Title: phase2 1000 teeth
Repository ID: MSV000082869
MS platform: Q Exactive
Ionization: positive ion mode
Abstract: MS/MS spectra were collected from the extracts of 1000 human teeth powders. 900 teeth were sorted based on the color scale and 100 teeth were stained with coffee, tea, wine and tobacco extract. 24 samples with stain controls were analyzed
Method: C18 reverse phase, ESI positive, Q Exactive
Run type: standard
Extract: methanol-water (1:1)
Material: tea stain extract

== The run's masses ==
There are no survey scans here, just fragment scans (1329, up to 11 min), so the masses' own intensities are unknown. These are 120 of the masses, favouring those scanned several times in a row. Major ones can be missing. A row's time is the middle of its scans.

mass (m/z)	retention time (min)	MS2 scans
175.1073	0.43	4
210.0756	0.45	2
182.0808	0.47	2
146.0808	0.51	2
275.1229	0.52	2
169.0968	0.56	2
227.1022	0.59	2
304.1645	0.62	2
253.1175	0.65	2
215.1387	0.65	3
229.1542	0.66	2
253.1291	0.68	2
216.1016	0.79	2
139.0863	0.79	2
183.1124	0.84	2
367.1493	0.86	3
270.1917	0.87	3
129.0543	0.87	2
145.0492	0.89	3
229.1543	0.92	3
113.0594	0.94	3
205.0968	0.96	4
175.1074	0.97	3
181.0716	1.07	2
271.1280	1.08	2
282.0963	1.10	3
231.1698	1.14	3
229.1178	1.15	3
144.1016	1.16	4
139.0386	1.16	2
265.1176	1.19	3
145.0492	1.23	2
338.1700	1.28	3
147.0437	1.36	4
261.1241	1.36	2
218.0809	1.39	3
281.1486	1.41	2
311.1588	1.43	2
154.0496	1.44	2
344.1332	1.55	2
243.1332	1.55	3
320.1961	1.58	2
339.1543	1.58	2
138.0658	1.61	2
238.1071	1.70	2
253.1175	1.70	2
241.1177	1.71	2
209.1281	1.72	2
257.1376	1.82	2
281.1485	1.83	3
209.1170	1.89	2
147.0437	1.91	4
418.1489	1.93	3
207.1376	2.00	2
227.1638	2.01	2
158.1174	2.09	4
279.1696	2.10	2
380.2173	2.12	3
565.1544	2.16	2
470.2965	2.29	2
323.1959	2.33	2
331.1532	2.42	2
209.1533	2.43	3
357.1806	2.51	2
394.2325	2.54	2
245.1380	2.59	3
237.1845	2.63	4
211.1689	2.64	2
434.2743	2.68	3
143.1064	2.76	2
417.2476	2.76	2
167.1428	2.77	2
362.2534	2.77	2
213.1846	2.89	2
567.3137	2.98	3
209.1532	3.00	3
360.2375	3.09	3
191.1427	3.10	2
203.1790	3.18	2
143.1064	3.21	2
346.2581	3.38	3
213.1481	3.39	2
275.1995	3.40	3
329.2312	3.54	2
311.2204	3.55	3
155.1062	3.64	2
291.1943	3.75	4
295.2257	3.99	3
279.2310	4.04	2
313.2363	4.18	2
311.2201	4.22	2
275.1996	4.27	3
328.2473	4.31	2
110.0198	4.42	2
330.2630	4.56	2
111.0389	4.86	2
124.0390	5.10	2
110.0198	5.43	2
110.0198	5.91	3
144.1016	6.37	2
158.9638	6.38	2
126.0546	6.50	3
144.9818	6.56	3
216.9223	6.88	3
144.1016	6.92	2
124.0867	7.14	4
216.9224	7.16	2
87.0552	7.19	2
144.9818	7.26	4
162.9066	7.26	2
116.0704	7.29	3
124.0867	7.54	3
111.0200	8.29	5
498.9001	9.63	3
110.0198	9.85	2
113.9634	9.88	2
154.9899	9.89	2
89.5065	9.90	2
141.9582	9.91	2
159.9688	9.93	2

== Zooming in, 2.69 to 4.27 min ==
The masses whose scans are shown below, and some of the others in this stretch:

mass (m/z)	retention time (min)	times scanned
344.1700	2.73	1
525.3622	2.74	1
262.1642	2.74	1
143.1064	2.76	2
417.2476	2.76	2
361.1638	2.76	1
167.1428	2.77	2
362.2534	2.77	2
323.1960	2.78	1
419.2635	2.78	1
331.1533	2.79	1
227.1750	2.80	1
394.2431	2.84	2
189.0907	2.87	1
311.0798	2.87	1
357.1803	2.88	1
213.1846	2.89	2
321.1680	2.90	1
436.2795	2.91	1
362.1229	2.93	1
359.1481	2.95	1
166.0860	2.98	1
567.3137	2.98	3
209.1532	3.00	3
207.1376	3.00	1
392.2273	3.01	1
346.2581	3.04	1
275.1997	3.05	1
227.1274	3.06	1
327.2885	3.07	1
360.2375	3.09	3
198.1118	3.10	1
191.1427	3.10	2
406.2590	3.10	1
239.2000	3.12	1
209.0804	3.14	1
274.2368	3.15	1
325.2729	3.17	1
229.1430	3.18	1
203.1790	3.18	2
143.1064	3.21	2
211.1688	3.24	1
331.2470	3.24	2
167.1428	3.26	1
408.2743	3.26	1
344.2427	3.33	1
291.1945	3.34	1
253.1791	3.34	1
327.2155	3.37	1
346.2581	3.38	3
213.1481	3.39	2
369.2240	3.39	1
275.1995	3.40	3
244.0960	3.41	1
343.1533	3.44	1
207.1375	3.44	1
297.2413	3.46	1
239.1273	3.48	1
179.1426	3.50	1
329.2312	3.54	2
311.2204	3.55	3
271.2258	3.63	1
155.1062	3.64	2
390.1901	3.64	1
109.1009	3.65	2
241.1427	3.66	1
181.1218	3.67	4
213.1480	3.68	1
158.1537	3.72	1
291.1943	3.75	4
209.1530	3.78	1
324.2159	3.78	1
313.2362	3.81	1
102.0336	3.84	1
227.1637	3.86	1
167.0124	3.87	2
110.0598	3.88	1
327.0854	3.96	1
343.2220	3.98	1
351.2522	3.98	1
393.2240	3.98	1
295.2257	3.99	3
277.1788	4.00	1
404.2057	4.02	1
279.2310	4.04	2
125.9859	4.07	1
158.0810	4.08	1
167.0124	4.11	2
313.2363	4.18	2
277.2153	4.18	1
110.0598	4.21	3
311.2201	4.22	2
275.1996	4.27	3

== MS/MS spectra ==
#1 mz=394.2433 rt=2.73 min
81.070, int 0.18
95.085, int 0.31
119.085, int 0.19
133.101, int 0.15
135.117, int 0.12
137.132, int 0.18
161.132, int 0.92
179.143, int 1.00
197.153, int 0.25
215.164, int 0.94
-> Ion C18H36NO8+, likely [M+NH4]+ of C18H32O8; structure open.
Peak formulas, by exact mass:
  215.164 C12H23O3+
  197.153 C12H21O2+
  179.143 C12H19O+
  161.132 C12H17+
  137.132 C10H17+
  135.117 C10H15+
  133.101 C10H13+
  119.085 C9H11+
  95.085 C7H11+
  81.070 C6H9+

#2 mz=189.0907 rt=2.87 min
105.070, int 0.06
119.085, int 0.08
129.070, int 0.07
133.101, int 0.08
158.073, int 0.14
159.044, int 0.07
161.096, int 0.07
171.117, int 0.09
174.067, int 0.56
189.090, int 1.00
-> Ion formula C12H13O2+; adduct and structure open. A better scan would help confirm this.
Peak formulas, by exact mass:
  189.090 C12H13O2+ precursor
  174.067 C11H10O2+•
  161.096 C11H13O+ (CO lost)
  159.044 C10H7O2+ (C2H6 lost)
  158.073 C11H10O+•
  133.101 C10H13+ (C2O2 lost)
  129.070 C10H9+ (C2H4O2 lost)
  119.085 C9H11+ (C3H2O2 lost)
  105.070 C8H9+ (C4H4O2 lost)

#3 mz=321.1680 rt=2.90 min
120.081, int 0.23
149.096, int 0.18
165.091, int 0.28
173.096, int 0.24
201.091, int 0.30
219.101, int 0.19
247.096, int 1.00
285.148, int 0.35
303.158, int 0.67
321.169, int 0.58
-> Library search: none. No confident formula. Neutral losses: H2O to 303.158, 2 H2O to 285.148. By mass alone: 149.096 C10H13O+, 120.081 C8H10N+. Possible markers: 120.081 (phenylalanine immonium).

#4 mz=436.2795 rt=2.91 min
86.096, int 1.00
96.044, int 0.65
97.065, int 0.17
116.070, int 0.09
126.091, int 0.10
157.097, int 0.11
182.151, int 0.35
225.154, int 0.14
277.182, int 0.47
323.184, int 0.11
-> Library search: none. Ranked ion formulas (unconfirmed): C23H38N3O5+ 0.32. By mass alone: 157.097 C7H13N2O2+, 126.091 C7H12NO+, 116.070 C5H10NO2+, 97.065 C6H9O+, 96.044 C5H6NO+, 86.096 C5H12N+. Possible markers: 86.096 (leucine or isoleucine immonium).

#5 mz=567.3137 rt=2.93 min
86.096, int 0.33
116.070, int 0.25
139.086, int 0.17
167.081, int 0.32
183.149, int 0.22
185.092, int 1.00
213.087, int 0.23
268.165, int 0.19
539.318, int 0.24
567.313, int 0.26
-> Tentative composition C26H43N6O8+. A better scan would help confirm this.
Peak formulas, by exact mass:
  567.313 C26H43N6O8+ precursor
  539.318 C25H43N6O7+ (CO lost)
  268.165 C13H22N3O3+
  213.087 C9H13N2O4+
  185.092 C8H13N2O3+
  183.149 C10H19N2O+
  167.081 C8H11N2O2+
  139.086 C7H11N2O+
  116.070 C5H10NO2+
  86.096 C5H12N+

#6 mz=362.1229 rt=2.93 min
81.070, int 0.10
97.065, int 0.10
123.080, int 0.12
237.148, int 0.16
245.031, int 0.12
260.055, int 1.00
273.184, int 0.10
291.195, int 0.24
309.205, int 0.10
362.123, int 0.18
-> Tentative composition C18H20NO7+.
Peak formulas, by exact mass:
  362.123 C18H20NO7+ precursor
  260.055 C13H10NO5+
  245.031 C12H7NO5+•
  123.080 C8H11O+
  97.065 C6H9O+
  81.070 C6H9+

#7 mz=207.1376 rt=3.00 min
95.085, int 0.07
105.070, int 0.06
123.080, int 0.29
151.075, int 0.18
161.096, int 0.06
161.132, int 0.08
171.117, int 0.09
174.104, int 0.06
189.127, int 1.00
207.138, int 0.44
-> Ion formula C13H19O2+; adduct and structure open.
Peak formulas, by exact mass:
  207.138 C13H19O2+ precursor
  189.127 C13H17O+ (H2O lost)
  171.117 C13H15+ (2 H2O lost)
  161.132 C12H17+ (CH2O2 lost)
  161.096 C11H13O+ (C2H6O lost)
  151.075 C9H11O2+ (C4H8 lost)
  123.080 C8H11O+ (C5H8O lost)
  105.070 C8H9+
  95.085 C7H11+

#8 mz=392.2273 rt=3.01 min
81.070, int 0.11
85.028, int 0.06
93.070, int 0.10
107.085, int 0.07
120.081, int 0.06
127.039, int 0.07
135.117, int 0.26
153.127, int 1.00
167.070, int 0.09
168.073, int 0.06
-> Level 3: related to the [M+NH4]+ ion of 2-(hydroxymethyl)-6-(6-hydroxy-6-methyl-3-propan-2-ylcyclohex-3-en-1-yl)oxyoxane-3,4,5-triol, CC(C)C1=CCC(C)(O)C(OC2OC(CO)C(O)C(O)C2O)C1, with +C2H2O (+42.0106 Da). Formula C18H30O8, [M+NH4]+. The link is tentative.
Peak formulas, by exact mass:
  153.127 C10H17O+
  135.117 C10H15+
  127.039 C6H7O3+
  107.085 C8H11+
  93.070 C7H9+
  85.028 C4H5O2+
  81.070 C6H9+

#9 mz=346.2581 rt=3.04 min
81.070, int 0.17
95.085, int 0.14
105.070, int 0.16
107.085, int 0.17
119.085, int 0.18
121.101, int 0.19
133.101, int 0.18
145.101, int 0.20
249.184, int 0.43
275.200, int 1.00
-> Ion C18H36NO5+, likely [M+NH4]+ of C18H32O5; structure open.
Peak formulas, by exact mass:
  275.200 C18H27O2+
  249.184 C16H25O2+
  145.101 C11H13+
  133.101 C10H13+
  121.101 C9H13+
  119.085 C9H11+
  107.085 C8H11+
  105.070 C8H9+
  95.085 C7H11+
  81.070 C6H9+
Ranked candidates for C18H32O5 [M+NH4]+:
  9-epi-9-F1t-PhytoP, CCC1C(O)CC(O)C1C=CC(O)CCCCCCCC(=O)O, p=12%
  something else, p=88%

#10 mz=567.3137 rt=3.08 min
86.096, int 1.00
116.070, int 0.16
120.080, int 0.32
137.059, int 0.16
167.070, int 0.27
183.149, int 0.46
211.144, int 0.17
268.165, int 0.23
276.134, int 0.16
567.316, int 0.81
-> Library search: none. Ranked ion formulas (unconfirmed): C29H44N4NaO6+ 0.10. By mass alone: 120.080 C8H10N+, 116.070 C5H10NO2+, 86.096 C5H12N+. Possible markers: 120.080 (phenylalanine immonium).

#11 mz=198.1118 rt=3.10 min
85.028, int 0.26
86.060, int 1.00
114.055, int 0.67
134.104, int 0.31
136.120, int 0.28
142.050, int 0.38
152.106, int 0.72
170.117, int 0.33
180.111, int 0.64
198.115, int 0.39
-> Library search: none. Ranked ion formulas (unconfirmed): C10H16NO3+ 0.52. Top candidate: [M+H]+ of C10H15NO3. Under C10H16NO3+: peaks explained: 170.117 C9H16NO2+, 152.106 C9H14NO+, 142.050 C6H8NO3+, 114.055 C5H8NO2+, 86.060 C4H8NO+, 85.028 C4H5O2+. Neutral losses: CO to 170.117, CH2O2 to 152.106, C4H8 to 142.050.

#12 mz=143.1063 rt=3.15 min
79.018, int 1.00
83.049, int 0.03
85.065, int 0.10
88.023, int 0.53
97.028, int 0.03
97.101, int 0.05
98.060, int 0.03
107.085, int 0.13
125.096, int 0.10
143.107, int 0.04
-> Ion C8H15O2+, likely [M+H]+ of C8H14O2; structure open. Much of the strong signal is not assigned to this ion.

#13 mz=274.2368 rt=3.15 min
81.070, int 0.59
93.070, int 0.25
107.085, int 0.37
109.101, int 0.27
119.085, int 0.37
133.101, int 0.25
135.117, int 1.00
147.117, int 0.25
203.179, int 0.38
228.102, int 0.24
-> Ion C15H32NO3+, likely [M+NH4]+ of C15H28O3; structure open.
Peak formulas, by exact mass:
  203.179 C15H23+
  147.117 C11H15+
  135.117 C10H15+
  133.101 C10H13+
  119.085 C9H11+
  109.101 C8H13+
  107.085 C8H11+
  93.070 C7H9+
  81.070 C6H9+

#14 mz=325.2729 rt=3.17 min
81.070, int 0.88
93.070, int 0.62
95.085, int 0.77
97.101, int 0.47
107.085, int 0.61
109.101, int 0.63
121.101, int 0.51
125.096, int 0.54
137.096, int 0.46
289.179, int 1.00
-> Tentative composition C20H37O3+.
Peak formulas, by exact mass:
  137.096 C9H13O+
  125.096 C8H13O+
  121.101 C9H13+
  109.101 C8H13+
  107.085 C8H11+
  97.101 C7H13+
  95.085 C7H11+
  93.070 C7H9+
  81.070 C6H9+

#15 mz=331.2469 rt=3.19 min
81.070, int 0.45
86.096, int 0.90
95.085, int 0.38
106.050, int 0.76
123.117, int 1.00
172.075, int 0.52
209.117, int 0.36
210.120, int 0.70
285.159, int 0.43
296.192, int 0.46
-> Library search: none. No confident formula. By mass alone: 123.117 C9H15+, 106.050 C3H8NO3+, 95.085 C7H11+, 86.096 C5H12N+, 81.070 C6H9+. Possible markers: 86.096 (leucine or isoleucine immonium).

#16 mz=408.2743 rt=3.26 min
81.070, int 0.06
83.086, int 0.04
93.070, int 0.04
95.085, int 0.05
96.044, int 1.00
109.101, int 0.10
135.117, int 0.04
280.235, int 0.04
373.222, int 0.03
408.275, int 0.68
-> Tentative composition C23H38NO5+.
Peak formulas, by exact mass:
  408.275 C23H38NO5+ precursor
  109.101 C8H13+
  96.044 C5H6NO+
  95.085 C7H11+
  93.070 C7H9+
  83.086 C6H11+
  81.070 C6H9+

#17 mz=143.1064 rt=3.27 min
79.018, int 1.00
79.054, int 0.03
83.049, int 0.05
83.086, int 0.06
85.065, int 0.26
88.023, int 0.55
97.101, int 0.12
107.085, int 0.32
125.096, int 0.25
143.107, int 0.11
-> Ion C8H15O2+, likely [M+H]+ of C8H14O2; structure open. Much of the strong signal is not assigned to this ion.

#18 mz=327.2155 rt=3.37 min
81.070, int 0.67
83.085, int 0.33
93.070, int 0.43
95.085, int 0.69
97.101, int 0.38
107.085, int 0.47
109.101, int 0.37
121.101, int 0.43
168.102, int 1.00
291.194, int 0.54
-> Ion C18H31O5+, likely [M+H]+ of C18H30O5; structure open.
Peak formulas, by exact mass:
  121.101 C9H13+
  109.101 C8H13+
  107.085 C8H11+
  97.101 C7H13+
  95.085 C7H11+
  93.070 C7H9+
  83.085 C6H11+
  81.070 C6H9+

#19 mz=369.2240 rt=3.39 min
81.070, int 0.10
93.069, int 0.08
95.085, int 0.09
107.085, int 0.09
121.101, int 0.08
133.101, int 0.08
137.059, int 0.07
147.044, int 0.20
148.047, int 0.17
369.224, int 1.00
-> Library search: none. No confident formula. By mass alone: 133.101 C10H13+, 121.101 C9H13+, 107.085 C8H11+, 95.085 C7H11+, 93.069 C7H9+, 81.070 C6H9+.

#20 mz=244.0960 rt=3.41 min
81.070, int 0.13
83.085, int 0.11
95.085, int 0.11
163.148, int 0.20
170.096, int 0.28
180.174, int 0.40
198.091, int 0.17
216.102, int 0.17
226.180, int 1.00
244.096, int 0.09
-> Tentative composition C14H14NO3+. Much of the strong signal is not assigned to this ion.

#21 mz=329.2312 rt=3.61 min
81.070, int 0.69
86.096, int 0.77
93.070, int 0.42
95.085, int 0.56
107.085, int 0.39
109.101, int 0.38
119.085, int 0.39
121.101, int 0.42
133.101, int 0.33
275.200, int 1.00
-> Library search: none. No confident formula. Neutral losses: 3 H2O to 275.200. By mass alone: 133.101 C10H13+, 121.101 C9H13+, 119.085 C9H11+, 109.101 C8H13+, 107.085 C8H11+, 95.085 C7H11+, 93.070 C7H9+, 86.096 C5H12N+, 81.070 C6H9+. Possible markers: 86.096 (leucine or isoleucine immonium).

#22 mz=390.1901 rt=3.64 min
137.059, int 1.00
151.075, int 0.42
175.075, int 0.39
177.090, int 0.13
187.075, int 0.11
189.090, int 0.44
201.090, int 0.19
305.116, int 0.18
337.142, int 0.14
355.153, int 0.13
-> [M+NH4]+ of C21H24O6; best candidate, uncertain: arctigenin, COc1cc(CC2C(=O)OCC2Cc2ccc(OC)c(OC)c2)ccc1O. Likely class: Furanoid lignans.
Peak formulas, by exact mass:
  355.153 C21H23O5+ (H2O + NH3 lost)
  337.142 C21H21O4+ (2 H2O + NH3 lost)
  305.116 C20H17O3+
  201.090 C13H13O2+
  189.090 C12H13O2+
  187.075 C12H11O2+
  177.090 C11H13O2+
  175.075 C11H11O2+
  151.075 C9H11O2+
  137.059 C8H9O2+
Ranked candidates for C21H24O6 [M+NH4]+:
  arctigenin, COc1cc(CC2C(=O)OCC2Cc2ccc(OC)c(OC)c2)ccc1O, p=55%
  something else, p=45%

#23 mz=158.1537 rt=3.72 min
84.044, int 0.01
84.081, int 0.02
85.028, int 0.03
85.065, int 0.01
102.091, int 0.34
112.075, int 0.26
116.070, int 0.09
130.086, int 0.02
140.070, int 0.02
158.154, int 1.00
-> Ion formula C9H20NO+; adduct and structure open. A better scan would help confirm this.

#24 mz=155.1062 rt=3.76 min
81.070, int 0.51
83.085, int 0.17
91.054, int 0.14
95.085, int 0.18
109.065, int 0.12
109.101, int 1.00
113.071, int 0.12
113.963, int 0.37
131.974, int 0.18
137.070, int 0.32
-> Ion C9H15O2+, likely [M+H]+ of C9H14O2; structure open.
Peak formulas, by exact mass:
  109.101 C8H13+ (CH2O2 lost)
  109.065 C7H9O+ (C2H6O lost)
  95.085 C7H11+ (C2H4O2 lost)
  91.054 C7H7+
  83.085 C6H11+ (C3H4O2 lost)
  81.070 C6H9+ (C3H6O2 lost)
Ranked candidates for C9H14O2 [M+H]+:
  3-ethyl-2-ethylidenepentanedial, CC=C(C=O)C(CC)CC=O, p=5%
  5,5-dimethyl-3-methylideneoxepan-2-one, C=C1CC(C)(C)CCOC1=O, p=3%
  3-methylidene-4-propan-2-yloxan-2-one, C=C1C(=O)OCCC1C(C)C, p=3%
  something else, p=89%

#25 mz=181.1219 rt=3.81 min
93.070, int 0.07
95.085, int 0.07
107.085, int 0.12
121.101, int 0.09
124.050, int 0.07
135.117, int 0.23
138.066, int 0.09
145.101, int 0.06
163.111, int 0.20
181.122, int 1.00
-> [M+H]+ of C11H16O2; best candidate, uncertain: Dihydroactinidiolide, CC1(C)CCCC2(C)OC(=O)C=C12. Likely class: Benzofurans.
Peak formulas, by exact mass:
  181.122 C11H17O2+ precursor
  163.111 C11H15O+ (H2O lost)
  145.101 C11H13+ (2 H2O lost)
  135.117 C10H15+ (CH2O2 lost)
  121.101 C9H13+ (C2H4O2 lost)
  107.085 C8H11+ (C3H6O2 lost)
  95.085 C7H11+ (C4H6O2 lost)
  93.070 C7H9+ (C4H8O2 lost)
Ranked candidates for C11H16O2 [M+H]+:
  Dihydroactinidiolide, CC1(C)CCCC2(C)OC(=O)C=C12, p=63%
  something else, p=37%

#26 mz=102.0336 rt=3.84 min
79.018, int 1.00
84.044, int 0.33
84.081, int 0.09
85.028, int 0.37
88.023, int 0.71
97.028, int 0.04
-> Tentative composition C7H4N+. Another ion of the same compound would help confirm this. Much of the strong signal is not assigned to this ion.

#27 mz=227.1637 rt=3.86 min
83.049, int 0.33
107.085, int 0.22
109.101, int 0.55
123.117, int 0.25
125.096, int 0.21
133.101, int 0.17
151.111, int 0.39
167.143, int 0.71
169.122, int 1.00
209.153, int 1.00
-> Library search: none. No confident formula. Neutral losses: H2O to 209.153, C2H4O2 to 167.143. By mass alone: 169.122 C10H17O2+, 167.143 C11H19O+, 151.111 C10H15O+, 125.096 C8H13O+, 123.117 C9H15+, 109.101 C8H13+, 107.085 C8H11+, 83.049 C5H7O+.

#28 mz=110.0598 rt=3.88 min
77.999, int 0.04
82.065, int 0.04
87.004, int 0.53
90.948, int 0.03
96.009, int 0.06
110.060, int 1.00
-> Tentative composition C6H8NO+.

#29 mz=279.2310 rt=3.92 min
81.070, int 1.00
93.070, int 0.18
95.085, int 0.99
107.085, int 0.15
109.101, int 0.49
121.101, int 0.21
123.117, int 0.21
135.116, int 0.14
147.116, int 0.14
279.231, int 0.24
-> Likely the lipid FA 18:3 (C18H30O2, [M+H]+).
Peak formulas, by exact mass:
  279.231 C18H31O2+ precursor
  147.116 C11H15+
  135.116 C10H15+
  123.117 C9H15+
  121.101 C9H13+
  109.101 C8H13+
  107.085 C8H11+
  95.085 C7H11+
  93.070 C7H9+
  81.070 C6H9+

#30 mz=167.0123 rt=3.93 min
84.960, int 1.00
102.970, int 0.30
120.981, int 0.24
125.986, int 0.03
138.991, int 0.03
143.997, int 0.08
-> Reads as inorganic or metal-containing ion.

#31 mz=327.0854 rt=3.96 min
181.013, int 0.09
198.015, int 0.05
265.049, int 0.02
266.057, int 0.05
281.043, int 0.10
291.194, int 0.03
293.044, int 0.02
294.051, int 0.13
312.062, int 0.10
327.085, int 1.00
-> [M+H]+ of C18H14O6; best candidate, uncertain: Tlatlancuayin, COc1ccccc1-c1coc2cc3c(c(OC)c2c1=O)OCO3.
Peak formulas, by exact mass:
  327.085 C18H15O6+ precursor
  312.062 C17H12O6+•
  294.051 C17H10O5+•
  293.044 C17H9O5+
  281.043 C16H9O5+ (C2H6O lost)
  266.057 C16H10O4+•
  265.049 C16H9O4+ (C2H6O2 lost)
  198.015 C8H6O6+•
  181.013 C8H5O5+
Ranked candidates for C18H14O6 [M+H]+:
  Tlatlancuayin, COc1ccccc1-c1coc2cc3c(c(OC)c2c1=O)OCO3, p=67%
  something else, p=33%

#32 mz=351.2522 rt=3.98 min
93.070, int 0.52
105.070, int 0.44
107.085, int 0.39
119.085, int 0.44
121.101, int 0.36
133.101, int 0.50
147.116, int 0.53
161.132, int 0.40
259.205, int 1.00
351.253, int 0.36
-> Ion C21H35O4+, likely [M+H]+ of C21H34O4; structure open.
Peak formulas, by exact mass:
  351.253 C21H35O4+ precursor
  259.205 C18H27O+ (C3H8O3 lost)
  161.132 C12H17+
  147.116 C11H15+
  133.101 C10H13+
  121.101 C9H13+
  119.085 C9H11+
  107.085 C8H11+
  105.070 C8H9+
  93.070 C7H9+

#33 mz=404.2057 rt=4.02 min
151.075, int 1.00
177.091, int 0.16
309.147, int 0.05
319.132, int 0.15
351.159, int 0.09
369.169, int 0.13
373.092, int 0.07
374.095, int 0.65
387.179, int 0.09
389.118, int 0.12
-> [M+NH4]+ of C22H26O6; best candidate, uncertain: Arctigenin methyl ether, COc1ccc(CC2COC(=O)C2Cc2ccc(OC)c(OC)c2)cc1OC. Likely class: Furanoid lignans.
Peak formulas, by exact mass:
  387.179 C22H27O6+ (NH3 lost)
  369.169 C22H25O5+ (H2O + NH3 lost)
  351.159 C22H23O4+ (2 H2O + NH3 lost)
  319.132 C21H19O3+
  309.147 C20H21O3+
  177.091 C11H13O2+
  151.075 C9H11O2+
Ranked candidates for C22H26O6 [M+NH4]+:
  Arctigenin methyl ether, COc1ccc(CC2COC(=O)C2Cc2ccc(OC)c(OC)c2)cc1OC, p=62%
  CCOc1cc(CC2C(=O)OCC2Cc2ccc(OC)c(OC)c2)ccc1O, p=5%
  something else, p=33%

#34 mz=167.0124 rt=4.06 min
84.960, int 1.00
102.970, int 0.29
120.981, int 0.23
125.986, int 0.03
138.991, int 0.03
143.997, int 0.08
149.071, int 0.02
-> Reads as inorganic or metal-containing ion.

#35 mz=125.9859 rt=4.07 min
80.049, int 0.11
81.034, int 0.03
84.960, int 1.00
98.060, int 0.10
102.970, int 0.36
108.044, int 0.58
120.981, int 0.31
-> Probably not a sample metabolite as such: calcium adduct ion, CaC3H4NO2+.

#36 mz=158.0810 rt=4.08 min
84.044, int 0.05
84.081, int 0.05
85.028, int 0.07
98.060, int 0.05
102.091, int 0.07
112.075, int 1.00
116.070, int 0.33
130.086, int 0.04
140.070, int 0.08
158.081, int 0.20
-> [M+H]+ of C7H11NO3, probably N-acetylproline, CC(=O)N1CCCC1C(=O)O.
Peak formulas, by exact mass:
  158.081 C7H12NO3+ precursor
  140.070 C7H10NO2+ (H2O lost)
  130.086 C6H12NO2+ (CO lost)
  116.070 C5H10NO2+ (C2H2O lost)
  112.075 C6H10NO+ (CH2O2 lost)
  102.091 C5H12NO+ (C2O2 lost)
  98.060 C5H8NO+ (C2H4O2 lost)
  85.028 C4H5O2+ (C3H7NO lost)
  84.081 C5H10N+ (C2H2O3 lost)
  84.044 C4H6NO+ (C3H6O2 lost)
Ranked candidates for C7H11NO3 [M+H]+:
  N-acetylproline, CC(=O)N1CCCC1C(=O)O, p=90%
  something else, p=10%

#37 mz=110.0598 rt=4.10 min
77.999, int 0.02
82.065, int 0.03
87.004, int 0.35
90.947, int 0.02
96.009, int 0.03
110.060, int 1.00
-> Tentative composition C6H8NO+.

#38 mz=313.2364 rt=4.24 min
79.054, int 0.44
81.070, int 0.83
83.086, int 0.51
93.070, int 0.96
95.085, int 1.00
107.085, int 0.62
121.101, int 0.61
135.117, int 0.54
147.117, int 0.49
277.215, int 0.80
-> A weak lead: FA 18:1;O3, C18H34O5, [M+H-H2O]+.
Peak formulas, by exact mass:
  277.215 C18H29O2+ (2 H2O lost)
  147.117 C11H15+
  135.117 C10H15+
  121.101 C9H13+
  107.085 C8H11+
  95.085 C7H11+
  93.070 C7H9+
  83.086 C6H11+
  81.070 C6H9+
  79.054 C6H7+

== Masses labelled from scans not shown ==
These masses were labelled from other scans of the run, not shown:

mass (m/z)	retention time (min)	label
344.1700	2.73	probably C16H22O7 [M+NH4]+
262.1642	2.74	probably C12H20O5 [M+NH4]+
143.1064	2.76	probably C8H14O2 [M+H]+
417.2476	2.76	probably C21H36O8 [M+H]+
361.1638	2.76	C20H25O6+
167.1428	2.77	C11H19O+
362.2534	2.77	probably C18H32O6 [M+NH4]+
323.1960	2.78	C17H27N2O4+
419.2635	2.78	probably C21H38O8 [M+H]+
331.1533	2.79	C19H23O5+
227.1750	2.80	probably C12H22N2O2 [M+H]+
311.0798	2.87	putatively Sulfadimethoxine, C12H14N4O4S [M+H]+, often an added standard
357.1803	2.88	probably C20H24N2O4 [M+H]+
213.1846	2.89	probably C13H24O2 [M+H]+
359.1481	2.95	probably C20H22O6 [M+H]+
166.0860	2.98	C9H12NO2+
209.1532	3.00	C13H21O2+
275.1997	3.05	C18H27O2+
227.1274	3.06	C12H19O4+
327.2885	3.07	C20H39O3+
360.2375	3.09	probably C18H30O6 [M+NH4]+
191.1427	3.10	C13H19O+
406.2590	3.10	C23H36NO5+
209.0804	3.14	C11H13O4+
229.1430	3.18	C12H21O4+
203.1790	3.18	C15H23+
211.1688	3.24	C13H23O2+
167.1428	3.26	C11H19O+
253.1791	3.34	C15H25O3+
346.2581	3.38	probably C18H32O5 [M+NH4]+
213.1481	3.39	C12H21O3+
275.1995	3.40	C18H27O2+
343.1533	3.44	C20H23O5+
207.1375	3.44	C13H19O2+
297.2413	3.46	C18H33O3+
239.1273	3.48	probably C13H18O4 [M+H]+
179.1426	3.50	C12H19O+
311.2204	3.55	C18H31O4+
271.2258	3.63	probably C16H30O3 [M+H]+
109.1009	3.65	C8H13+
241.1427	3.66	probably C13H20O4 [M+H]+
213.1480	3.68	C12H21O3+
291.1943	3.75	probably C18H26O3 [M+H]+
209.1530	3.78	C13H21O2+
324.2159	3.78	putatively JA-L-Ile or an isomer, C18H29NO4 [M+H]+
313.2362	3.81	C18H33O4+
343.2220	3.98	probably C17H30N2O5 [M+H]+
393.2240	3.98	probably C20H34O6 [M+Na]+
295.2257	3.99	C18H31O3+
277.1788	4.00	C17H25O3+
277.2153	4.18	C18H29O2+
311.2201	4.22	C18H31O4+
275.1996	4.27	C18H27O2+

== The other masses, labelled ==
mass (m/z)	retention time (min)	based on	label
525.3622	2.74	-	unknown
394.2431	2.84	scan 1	probably C18H32O8 [M+NH4]+
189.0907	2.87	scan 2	probably C12H13O2+
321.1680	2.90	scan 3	unknown
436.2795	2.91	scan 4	unknown
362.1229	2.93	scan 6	tentatively C18H20NO7+
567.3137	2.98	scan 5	tentatively C26H43N6O8+
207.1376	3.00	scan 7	C13H19O2+
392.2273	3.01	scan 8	probably C18H30O8 [M+NH4]+
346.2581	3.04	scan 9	probably C18H32O5 [M+NH4]+
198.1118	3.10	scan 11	unknown
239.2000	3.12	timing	probably [M+H-H2O]+ of the molecule that gives 274.2368 (C15H28O3)
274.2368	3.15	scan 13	probably C15H28O3 [M+NH4]+
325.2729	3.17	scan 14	tentatively C20H37O3+
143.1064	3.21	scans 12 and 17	probably C8H14O2 [M+H]+ (the spectrum may be mixed)
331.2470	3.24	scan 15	unknown
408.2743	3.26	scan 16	tentatively C23H38NO5+
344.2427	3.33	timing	probably [M+NH4]+ of the molecule that gives 327.2155 (C18H30O5)
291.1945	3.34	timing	probably [M+H-2H2O]+ of the molecule that gives 327.2155 (C18H30O5)
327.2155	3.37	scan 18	probably C18H30O5 [M+H]+
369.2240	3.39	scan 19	unknown
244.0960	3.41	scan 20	tentatively C14H14NO3+ (the spectrum may be mixed)
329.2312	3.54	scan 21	unknown
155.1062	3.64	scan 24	probably C9H14O2 [M+H]+
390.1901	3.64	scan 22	tentatively arctigenin, C21H24O6 [M+NH4]+
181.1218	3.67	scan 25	tentatively Dihydroactinidiolide, C11H16O2 [M+H]+
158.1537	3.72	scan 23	probably C9H20NO+
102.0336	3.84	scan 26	tentatively C7H4N+ (the spectrum may be mixed)
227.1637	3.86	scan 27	unknown
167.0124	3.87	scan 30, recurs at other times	probably an inorganic or metal-containing ion (perhaps background, or a peak's tail)
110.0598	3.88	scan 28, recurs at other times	tentatively C6H8NO+ (perhaps background, or a peak's tail)
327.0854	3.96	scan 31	tentatively Tlatlancuayin, C18H14O6 [M+H]+
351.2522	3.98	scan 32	probably C21H34O4 [M+H]+
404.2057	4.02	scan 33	tentatively Arctigenin methyl ether, C22H26O6 [M+NH4]+
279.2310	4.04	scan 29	likely FA 18:3, C18H30O2 [M+H]+
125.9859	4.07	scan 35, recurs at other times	probably a calcium adduct ion (perhaps background, or a peak's tail)
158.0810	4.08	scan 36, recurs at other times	likely N-acetylproline, C7H11NO3 [M+H]+ (perhaps background, or a peak's tail)
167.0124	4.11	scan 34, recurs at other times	probably an inorganic or metal-containing ion (perhaps background, or a peak's tail)
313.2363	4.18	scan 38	tentatively FA 18:1;O3, C18H34O5 [M+H-H2O]+
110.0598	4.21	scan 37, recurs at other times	tentatively C6H8NO+ (perhaps background, or a peak's tail)

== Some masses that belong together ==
- At 3.15 min, 2 masses probably come from one molecule, C15H28O3: 274.2368 [M+NH4]+ and 239.2000 [M+H-H2O]+.
- At 3.37 min, 3 masses probably come from one molecule, C18H30O5: 327.2155 [M+H]+, 344.2427 [M+NH4]+ and 291.1945 [M+H-2H2O]+.